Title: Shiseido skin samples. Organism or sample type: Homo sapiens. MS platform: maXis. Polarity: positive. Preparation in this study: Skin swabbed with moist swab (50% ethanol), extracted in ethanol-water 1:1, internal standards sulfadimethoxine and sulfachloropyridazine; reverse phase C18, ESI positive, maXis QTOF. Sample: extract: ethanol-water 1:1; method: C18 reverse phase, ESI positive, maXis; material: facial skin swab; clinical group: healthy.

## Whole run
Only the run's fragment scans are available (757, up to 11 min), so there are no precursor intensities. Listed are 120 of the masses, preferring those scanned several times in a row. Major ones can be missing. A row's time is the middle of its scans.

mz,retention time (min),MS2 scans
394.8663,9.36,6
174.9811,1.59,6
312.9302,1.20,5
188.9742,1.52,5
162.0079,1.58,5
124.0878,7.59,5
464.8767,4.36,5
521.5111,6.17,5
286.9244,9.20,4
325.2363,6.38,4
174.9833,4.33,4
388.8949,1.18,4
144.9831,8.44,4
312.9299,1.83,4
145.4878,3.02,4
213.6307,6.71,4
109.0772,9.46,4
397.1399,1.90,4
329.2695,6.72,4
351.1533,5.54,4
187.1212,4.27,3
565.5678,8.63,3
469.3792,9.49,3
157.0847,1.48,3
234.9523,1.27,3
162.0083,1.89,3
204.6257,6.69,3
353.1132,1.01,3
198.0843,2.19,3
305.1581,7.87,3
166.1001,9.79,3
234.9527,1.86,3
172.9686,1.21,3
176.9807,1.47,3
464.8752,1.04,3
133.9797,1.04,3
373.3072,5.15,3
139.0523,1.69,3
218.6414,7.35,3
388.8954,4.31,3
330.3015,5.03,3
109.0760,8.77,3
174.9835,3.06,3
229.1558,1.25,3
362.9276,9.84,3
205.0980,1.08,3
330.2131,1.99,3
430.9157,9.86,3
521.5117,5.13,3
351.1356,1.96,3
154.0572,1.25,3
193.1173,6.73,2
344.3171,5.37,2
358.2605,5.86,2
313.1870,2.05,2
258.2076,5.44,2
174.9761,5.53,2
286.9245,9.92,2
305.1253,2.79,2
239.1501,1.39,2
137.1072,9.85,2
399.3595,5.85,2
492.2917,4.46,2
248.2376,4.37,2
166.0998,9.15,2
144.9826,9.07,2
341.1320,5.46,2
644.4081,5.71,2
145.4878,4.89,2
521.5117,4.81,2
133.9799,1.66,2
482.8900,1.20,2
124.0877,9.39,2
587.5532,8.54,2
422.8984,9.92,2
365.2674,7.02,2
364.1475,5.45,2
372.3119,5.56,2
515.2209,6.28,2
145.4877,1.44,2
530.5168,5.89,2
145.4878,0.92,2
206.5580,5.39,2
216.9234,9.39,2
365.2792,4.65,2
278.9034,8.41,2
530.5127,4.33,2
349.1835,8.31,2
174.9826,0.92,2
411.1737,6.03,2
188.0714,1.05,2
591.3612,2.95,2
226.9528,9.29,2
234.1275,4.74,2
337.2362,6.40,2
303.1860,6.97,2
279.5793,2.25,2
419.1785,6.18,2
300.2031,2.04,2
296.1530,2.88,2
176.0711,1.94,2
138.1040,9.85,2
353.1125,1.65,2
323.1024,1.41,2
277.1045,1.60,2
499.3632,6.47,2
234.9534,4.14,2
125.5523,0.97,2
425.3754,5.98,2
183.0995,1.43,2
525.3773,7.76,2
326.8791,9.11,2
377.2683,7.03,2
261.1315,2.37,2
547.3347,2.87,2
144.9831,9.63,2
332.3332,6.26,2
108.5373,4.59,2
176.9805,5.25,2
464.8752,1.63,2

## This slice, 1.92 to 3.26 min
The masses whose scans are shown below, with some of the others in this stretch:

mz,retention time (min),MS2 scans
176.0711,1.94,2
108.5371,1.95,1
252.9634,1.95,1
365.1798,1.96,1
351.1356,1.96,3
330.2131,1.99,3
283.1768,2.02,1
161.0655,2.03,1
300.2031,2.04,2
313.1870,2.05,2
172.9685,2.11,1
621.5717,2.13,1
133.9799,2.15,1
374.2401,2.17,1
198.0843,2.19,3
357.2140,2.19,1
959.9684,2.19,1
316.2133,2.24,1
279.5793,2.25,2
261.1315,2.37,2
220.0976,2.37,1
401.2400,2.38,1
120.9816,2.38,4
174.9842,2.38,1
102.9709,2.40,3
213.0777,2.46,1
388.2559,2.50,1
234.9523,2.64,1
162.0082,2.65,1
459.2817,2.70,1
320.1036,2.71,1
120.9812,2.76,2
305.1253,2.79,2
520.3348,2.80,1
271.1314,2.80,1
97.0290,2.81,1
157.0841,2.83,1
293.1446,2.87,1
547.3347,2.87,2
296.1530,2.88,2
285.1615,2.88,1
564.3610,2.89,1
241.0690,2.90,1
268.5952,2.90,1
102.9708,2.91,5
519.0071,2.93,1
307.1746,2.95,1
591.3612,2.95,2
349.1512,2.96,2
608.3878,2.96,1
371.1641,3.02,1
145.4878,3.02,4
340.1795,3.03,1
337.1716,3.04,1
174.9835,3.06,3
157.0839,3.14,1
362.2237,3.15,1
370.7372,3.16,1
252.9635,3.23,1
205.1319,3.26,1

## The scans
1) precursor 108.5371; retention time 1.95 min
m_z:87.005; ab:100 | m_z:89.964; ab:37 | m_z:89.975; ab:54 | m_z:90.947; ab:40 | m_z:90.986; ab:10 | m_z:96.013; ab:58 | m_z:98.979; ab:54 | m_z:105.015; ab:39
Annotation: Likely inorganic or metal-containing ion. A better scan would help confirm this. (p = 0.77)

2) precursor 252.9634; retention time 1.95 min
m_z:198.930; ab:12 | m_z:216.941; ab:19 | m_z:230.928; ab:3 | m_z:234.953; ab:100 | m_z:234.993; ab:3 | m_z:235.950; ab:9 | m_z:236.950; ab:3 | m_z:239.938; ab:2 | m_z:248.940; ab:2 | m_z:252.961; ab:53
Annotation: Likely inorganic or metal-containing ion. (p = 0.80)

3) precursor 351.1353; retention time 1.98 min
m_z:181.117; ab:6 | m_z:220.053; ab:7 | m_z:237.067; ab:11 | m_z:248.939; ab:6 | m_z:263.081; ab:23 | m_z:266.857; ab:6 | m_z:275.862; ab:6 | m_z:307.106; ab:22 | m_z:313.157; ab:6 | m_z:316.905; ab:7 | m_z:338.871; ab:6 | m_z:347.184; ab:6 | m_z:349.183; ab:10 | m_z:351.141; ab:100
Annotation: Formula candidates: C20H19N2O4+, score 0.09. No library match.

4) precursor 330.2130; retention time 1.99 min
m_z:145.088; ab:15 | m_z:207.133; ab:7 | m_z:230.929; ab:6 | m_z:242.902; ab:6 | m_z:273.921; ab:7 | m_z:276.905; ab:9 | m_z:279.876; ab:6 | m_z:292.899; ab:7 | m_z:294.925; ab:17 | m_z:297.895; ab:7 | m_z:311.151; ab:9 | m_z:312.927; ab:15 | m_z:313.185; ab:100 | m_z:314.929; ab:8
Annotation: Losses from the precursor: NH3 to 313.185. No confident formula. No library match.

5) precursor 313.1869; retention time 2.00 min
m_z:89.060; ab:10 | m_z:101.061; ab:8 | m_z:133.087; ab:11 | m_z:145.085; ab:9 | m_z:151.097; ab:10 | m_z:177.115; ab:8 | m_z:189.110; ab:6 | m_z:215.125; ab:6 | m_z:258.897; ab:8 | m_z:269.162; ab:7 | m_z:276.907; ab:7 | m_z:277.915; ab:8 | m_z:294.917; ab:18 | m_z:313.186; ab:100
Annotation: The ion is C13H29O8+. A better scan would help confirm this.

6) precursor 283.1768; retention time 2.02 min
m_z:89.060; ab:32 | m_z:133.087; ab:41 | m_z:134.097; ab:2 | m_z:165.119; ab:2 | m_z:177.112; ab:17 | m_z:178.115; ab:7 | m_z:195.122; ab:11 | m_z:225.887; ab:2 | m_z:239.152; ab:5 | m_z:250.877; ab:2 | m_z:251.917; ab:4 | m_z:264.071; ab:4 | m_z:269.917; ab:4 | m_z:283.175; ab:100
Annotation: Tentatively Hexaethylene glycol, OCCOCCOCCOCCOCCOCCO or a related isomer (C12H26O7, [M+H]+). A better scan would help confirm this. (p = 0.59).
Candidates for C12H26O7 [M+H]+, with the chance of each: Hexaethylene glycol, OCCOCCOCCOCCOCCOCCO 0.35; something else 0.65
Fragment ions: 89.060 C4H9O2+; 133.087 C6H13O3+; 177.112 C8H17O4+; 195.122 C8H19O5+; 239.152 C10H23O6+; 283.175 C12H27O7+ (precursor)

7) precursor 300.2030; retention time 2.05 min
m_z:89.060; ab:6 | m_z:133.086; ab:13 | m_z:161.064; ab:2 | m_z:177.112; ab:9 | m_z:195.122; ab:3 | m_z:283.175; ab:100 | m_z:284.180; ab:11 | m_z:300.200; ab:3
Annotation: Appears at about the same time as scan 6, and together they fit one molecule, C12H26O7, as [M+H]+ there and [M+NH4]+ here. Best structure, with high confidence: Hexaethylene glycol, OCCOCCOCCOCCOCCOCCO (C12H26O7, [M+NH4]+). (p = 0.96). Likely class: Organooxygen compounds.
Candidates for C12H26O7 [M+NH4]+, with the chance of each: Hexaethylene glycol, OCCOCCOCCOCCOCCOCCO 0.96; something else 0.04
Fragment ions: 89.060 C4H9O2+; 133.086 C6H13O3+; 283.175 C12H27O7+; 300.200 C12H30NO7+ (precursor)

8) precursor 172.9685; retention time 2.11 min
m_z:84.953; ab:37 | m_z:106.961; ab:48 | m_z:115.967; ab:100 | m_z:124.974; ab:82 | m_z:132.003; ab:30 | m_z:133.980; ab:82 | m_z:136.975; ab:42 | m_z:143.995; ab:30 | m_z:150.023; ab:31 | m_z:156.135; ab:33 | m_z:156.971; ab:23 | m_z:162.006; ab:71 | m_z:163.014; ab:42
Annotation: Likely inorganic or metal-containing ion. A better scan would help confirm this. (p = 0.78)

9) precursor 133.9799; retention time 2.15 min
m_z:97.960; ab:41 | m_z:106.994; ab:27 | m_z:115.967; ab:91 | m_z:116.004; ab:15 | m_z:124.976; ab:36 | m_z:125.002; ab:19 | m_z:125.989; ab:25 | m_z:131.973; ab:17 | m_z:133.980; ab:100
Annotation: Likely inorganic or metal-containing ion. (p = 0.80)

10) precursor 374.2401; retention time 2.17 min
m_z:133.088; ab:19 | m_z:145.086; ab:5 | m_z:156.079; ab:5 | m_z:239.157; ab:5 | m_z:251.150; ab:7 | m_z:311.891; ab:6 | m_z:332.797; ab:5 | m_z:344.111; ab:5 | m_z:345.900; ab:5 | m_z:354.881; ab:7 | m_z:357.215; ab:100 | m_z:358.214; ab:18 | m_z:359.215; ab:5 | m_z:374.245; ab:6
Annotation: Best ion formula, uncertain: C15H36NO9+. Another ion of the same compound would help confirm this. (p = 0.77).
Fragment ions: 133.088 C6H13O3+; 145.086 C7H13O3+; 156.079 C11H10N+; 357.215 C15H33O9+

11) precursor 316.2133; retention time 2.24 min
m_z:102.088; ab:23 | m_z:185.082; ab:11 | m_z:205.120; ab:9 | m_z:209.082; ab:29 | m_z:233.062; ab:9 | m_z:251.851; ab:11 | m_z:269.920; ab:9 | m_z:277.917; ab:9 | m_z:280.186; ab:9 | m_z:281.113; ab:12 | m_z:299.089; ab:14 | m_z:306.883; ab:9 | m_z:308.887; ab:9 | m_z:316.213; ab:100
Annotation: Best ion formula, uncertain: C16H30NO5+. A better scan would help confirm this.

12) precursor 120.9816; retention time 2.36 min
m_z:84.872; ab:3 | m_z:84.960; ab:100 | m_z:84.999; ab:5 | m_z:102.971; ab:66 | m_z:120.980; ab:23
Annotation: Likely inorganic or metal-containing ion. A better scan would help confirm this. (p = 0.77)

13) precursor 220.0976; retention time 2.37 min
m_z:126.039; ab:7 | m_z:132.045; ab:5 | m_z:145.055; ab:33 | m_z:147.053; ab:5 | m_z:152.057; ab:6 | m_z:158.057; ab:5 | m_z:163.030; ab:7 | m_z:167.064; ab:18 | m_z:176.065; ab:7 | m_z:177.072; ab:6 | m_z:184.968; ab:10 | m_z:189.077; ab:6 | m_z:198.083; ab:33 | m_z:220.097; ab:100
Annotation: Best ion formula, uncertain: C12H14NO3+. A better scan would help confirm this.

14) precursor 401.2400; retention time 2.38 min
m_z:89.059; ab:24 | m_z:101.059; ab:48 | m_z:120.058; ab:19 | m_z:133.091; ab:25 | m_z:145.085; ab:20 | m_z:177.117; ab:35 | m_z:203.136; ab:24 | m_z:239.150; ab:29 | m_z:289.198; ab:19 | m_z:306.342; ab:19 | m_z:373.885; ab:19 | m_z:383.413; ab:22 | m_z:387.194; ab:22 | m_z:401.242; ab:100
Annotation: The ion is C17H37O10+. A better scan would help confirm this. Some main peaks are unassigned, so the spectrum may be mixed.

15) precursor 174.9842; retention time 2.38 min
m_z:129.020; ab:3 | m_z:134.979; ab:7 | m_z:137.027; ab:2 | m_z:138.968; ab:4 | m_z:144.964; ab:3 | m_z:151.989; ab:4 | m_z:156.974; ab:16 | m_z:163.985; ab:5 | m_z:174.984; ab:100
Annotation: Likely inorganic or metal-containing ion. A better scan would help confirm this. (p = 0.55)

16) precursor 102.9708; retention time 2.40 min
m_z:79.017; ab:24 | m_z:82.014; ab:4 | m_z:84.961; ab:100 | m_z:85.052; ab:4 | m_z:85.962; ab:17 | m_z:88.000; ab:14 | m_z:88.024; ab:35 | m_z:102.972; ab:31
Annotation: Likely inorganic or metal-containing ion. A better scan would help confirm this. (p = 0.75)

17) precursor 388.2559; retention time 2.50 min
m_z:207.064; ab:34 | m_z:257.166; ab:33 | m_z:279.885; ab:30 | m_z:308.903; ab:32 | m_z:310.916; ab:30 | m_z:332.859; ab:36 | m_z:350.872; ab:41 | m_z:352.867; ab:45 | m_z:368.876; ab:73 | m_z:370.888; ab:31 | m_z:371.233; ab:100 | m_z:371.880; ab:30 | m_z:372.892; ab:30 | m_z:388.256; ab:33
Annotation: Best ion formula, uncertain: C16H38NO9+. A better scan would help confirm this. Some main peaks are unassigned, so the spectrum may be mixed.

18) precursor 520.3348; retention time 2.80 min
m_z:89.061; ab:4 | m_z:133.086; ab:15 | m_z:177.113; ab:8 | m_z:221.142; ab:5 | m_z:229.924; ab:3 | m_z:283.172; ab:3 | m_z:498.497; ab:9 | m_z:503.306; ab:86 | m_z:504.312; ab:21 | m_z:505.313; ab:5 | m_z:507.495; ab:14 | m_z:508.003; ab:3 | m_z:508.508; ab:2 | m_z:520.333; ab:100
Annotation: Best ion formula, uncertain: C22H50NO12+. Another ion of the same compound would help confirm this. (p = 0.90).
Fragment ions: 89.061 C4H9O2+; 133.086 C6H13O3+; 177.113 C8H17O4+; 503.306 C22H47O12+; 520.333 C22H50NO12+ (precursor)

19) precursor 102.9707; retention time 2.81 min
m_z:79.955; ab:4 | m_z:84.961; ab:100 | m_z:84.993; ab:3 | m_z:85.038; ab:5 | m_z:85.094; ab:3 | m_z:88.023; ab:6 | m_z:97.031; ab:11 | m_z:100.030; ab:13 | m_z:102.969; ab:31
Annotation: Likely inorganic or metal-containing ion. A better scan would help confirm this. (p = 0.76)

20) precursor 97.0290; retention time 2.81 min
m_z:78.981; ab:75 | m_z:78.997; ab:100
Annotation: Best ion formula, uncertain: C5H5O2+. A better scan would help confirm this.

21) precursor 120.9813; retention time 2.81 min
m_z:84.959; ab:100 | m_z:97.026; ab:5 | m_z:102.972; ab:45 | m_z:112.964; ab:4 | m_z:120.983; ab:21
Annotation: Likely inorganic or metal-containing ion. A better scan would help confirm this. (p = 0.75)

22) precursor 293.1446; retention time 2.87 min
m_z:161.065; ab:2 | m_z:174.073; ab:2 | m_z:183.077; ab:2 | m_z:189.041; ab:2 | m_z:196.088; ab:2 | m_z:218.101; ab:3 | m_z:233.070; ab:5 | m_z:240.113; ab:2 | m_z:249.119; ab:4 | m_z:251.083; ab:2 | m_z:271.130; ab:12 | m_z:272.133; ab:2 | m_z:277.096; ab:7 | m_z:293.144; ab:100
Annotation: Probably not a sample metabolite as such: calcium adduct ion, CaC15H25O3+. (p = 0.55)

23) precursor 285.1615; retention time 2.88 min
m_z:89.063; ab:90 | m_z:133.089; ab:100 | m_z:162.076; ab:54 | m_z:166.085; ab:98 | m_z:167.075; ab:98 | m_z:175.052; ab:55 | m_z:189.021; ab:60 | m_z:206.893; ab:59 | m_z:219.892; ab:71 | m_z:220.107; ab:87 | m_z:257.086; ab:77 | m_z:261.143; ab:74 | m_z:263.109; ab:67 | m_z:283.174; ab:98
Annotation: Best ion formula, uncertain: C17H21N2O2+. A better scan would help confirm this. Some main peaks are unassigned, so the spectrum may be mixed.

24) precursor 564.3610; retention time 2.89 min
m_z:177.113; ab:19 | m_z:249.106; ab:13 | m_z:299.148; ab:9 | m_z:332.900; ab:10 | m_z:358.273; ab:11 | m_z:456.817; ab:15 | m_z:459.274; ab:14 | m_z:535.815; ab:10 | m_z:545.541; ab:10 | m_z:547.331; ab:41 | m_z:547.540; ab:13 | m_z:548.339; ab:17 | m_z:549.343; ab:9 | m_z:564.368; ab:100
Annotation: Losses from the precursor: NH3 to 547.331. No confident formula. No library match.

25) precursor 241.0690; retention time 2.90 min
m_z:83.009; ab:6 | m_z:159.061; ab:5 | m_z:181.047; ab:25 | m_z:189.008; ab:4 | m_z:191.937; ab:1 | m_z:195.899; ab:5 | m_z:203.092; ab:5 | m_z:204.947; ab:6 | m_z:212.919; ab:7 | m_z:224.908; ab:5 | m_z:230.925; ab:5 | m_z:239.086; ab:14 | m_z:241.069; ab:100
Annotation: Tentatively triacetin, CC(=O)OCC(COC(C)=O)OC(C)=O or a related isomer (C9H14O6, [M+Na]+).

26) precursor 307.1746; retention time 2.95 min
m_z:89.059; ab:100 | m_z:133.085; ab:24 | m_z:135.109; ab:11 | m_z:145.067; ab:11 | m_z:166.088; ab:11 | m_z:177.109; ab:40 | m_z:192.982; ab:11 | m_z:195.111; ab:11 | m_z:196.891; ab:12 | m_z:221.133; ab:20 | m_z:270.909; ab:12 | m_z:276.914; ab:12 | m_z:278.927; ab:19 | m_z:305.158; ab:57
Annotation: No confident formula. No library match.

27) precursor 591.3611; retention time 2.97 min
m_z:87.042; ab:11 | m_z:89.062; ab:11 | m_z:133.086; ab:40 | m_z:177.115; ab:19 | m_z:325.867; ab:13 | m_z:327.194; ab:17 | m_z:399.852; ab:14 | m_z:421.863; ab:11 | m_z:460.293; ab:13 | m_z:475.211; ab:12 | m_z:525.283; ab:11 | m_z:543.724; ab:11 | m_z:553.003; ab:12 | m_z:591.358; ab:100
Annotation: Likely HO-PEG13-OH, OCCOCCOCCOCCOCCOCCOCCOCCOCCOCCOCCOCCOCCO (C26H54O14, [M+H]+). Some main peaks are unassigned, so the spectrum may be mixed.

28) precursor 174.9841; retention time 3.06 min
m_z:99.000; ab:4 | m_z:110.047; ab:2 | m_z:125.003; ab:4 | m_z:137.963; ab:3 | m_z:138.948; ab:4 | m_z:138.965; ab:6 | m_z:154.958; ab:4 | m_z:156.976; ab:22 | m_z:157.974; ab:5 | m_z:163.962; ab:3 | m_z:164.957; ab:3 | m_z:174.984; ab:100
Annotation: Likely inorganic or metal-containing ion. A better scan would help confirm this. (p = 0.77)

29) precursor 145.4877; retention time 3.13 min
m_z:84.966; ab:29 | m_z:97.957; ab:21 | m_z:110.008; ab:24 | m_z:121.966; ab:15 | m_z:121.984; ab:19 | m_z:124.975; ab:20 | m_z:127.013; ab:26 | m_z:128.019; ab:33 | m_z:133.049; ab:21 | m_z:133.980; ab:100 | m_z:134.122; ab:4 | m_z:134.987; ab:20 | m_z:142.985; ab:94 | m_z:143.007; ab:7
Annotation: Likely inorganic or metal-containing ion. (p = 0.80)

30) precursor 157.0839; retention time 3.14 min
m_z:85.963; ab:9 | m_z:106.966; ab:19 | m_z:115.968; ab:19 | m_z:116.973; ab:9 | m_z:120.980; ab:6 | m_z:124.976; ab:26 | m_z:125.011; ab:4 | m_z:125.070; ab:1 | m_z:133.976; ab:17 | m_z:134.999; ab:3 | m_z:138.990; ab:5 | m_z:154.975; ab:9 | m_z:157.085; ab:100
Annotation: Likely inorganic or metal-containing ion. (p = 0.80)

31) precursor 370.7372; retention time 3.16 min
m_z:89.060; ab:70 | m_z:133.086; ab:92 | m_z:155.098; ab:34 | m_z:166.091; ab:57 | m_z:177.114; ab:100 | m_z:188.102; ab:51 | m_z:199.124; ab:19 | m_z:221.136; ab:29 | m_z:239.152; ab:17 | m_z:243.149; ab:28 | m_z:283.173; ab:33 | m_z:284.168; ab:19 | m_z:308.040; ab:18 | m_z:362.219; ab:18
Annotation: No confident formula. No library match.

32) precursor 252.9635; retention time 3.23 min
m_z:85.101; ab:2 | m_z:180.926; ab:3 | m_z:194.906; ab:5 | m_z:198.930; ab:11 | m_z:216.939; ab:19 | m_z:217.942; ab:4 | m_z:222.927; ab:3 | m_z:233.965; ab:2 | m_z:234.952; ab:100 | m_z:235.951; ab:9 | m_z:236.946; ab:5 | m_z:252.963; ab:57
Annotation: Likely inorganic or metal-containing ion. (p = 0.80)

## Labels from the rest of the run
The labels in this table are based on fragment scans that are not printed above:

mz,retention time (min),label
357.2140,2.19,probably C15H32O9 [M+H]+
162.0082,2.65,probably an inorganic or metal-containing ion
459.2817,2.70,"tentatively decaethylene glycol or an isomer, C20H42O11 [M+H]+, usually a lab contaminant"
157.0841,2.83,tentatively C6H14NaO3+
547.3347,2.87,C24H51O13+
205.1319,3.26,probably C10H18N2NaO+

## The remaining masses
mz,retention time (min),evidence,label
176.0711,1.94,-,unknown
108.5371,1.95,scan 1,probably an inorganic or metal-containing ion
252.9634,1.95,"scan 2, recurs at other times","probably an inorganic or metal-containing ion (perhaps background, or a peak's tail)"
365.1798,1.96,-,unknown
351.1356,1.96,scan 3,unknown
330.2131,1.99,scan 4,unknown
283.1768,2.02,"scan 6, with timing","probably [M+H]+ of the molecule that gives 300.2031 (Hexaethylene glycol), usually a lab contaminant"
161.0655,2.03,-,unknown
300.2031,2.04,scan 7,"Hexaethylene glycol, C12H26O7 [M+NH4]+, usually a lab contaminant"
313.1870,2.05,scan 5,probably C13H29O8+
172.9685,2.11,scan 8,probably an inorganic or metal-containing ion
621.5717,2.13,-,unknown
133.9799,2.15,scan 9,probably an inorganic or metal-containing ion
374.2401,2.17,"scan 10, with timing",probably [M+NH4]+ of the molecule that gives 357.2140 (C15H32O9)
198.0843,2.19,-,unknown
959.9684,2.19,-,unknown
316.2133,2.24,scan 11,tentatively C16H30NO5+
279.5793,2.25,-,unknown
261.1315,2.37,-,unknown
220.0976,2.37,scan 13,tentatively C12H14NO3+
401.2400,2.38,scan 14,probably C17H37O10+ (the spectrum may be mixed)
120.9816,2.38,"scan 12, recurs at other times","probably an inorganic or metal-containing ion (perhaps background, or a peak's tail)"
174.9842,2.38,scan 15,probably an inorganic or metal-containing ion
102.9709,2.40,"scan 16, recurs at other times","probably an inorganic or metal-containing ion (perhaps background, or a peak's tail)"
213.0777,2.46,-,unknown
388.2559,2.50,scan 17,tentatively C16H38NO9+ (the spectrum may be mixed)
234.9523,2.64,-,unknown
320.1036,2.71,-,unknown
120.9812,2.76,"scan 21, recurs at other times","probably an inorganic or metal-containing ion (perhaps background, or a peak's tail)"
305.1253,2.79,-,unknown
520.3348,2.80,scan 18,tentatively C22H50NO12+
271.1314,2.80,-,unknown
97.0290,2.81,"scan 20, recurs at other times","tentatively C5H5O2+ (perhaps background, or a peak's tail)"
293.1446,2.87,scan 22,probably a calcium adduct ion
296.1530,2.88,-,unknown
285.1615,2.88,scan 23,tentatively C17H21N2O2+ (the spectrum may be mixed)
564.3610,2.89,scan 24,unknown
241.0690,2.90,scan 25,"tentatively triacetin or an isomer, C9H14O6 [M+Na]+"
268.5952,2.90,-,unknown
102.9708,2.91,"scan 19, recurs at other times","probably an inorganic or metal-containing ion (perhaps background, or a peak's tail)"
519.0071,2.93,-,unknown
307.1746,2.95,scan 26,unknown
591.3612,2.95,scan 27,"likely HO-PEG13-OH, C26H54O14 [M+H]+ (the spectrum may be mixed), usually a lab contaminant"
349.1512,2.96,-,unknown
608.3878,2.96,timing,"probably [M+NH4]+ of the molecule that gives 591.3612 (likely HO-PEG13-OH), usually a lab contaminant"
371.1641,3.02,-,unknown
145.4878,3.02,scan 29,probably an inorganic or metal-containing ion
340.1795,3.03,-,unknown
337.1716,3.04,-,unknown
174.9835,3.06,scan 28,probably an inorganic or metal-containing ion
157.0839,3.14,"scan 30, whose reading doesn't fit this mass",unknown
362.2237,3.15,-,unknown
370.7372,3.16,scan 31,unknown
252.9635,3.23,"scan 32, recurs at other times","probably an inorganic or metal-containing ion (perhaps background, or a peak's tail)"

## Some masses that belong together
- At 2.04 min, 2 masses probably come from one molecule, Hexaethylene glycol (C12H26O7), usually a lab contaminant: 300.2031 [M+NH4]+ and 283.1768 [M+H]+.
- At 2.19 min, 2 masses probably come from one molecule, C15H32O9: 357.2140 [M+H]+ and 374.2401 [M+NH4]+.
- At 2.95 min, 2 masses probably come from one molecule, likely HO-PEG13-OH (C26H54O14), usually a lab contaminant: 591.3612 [M+H]+ and 608.3878 [M+NH4]+.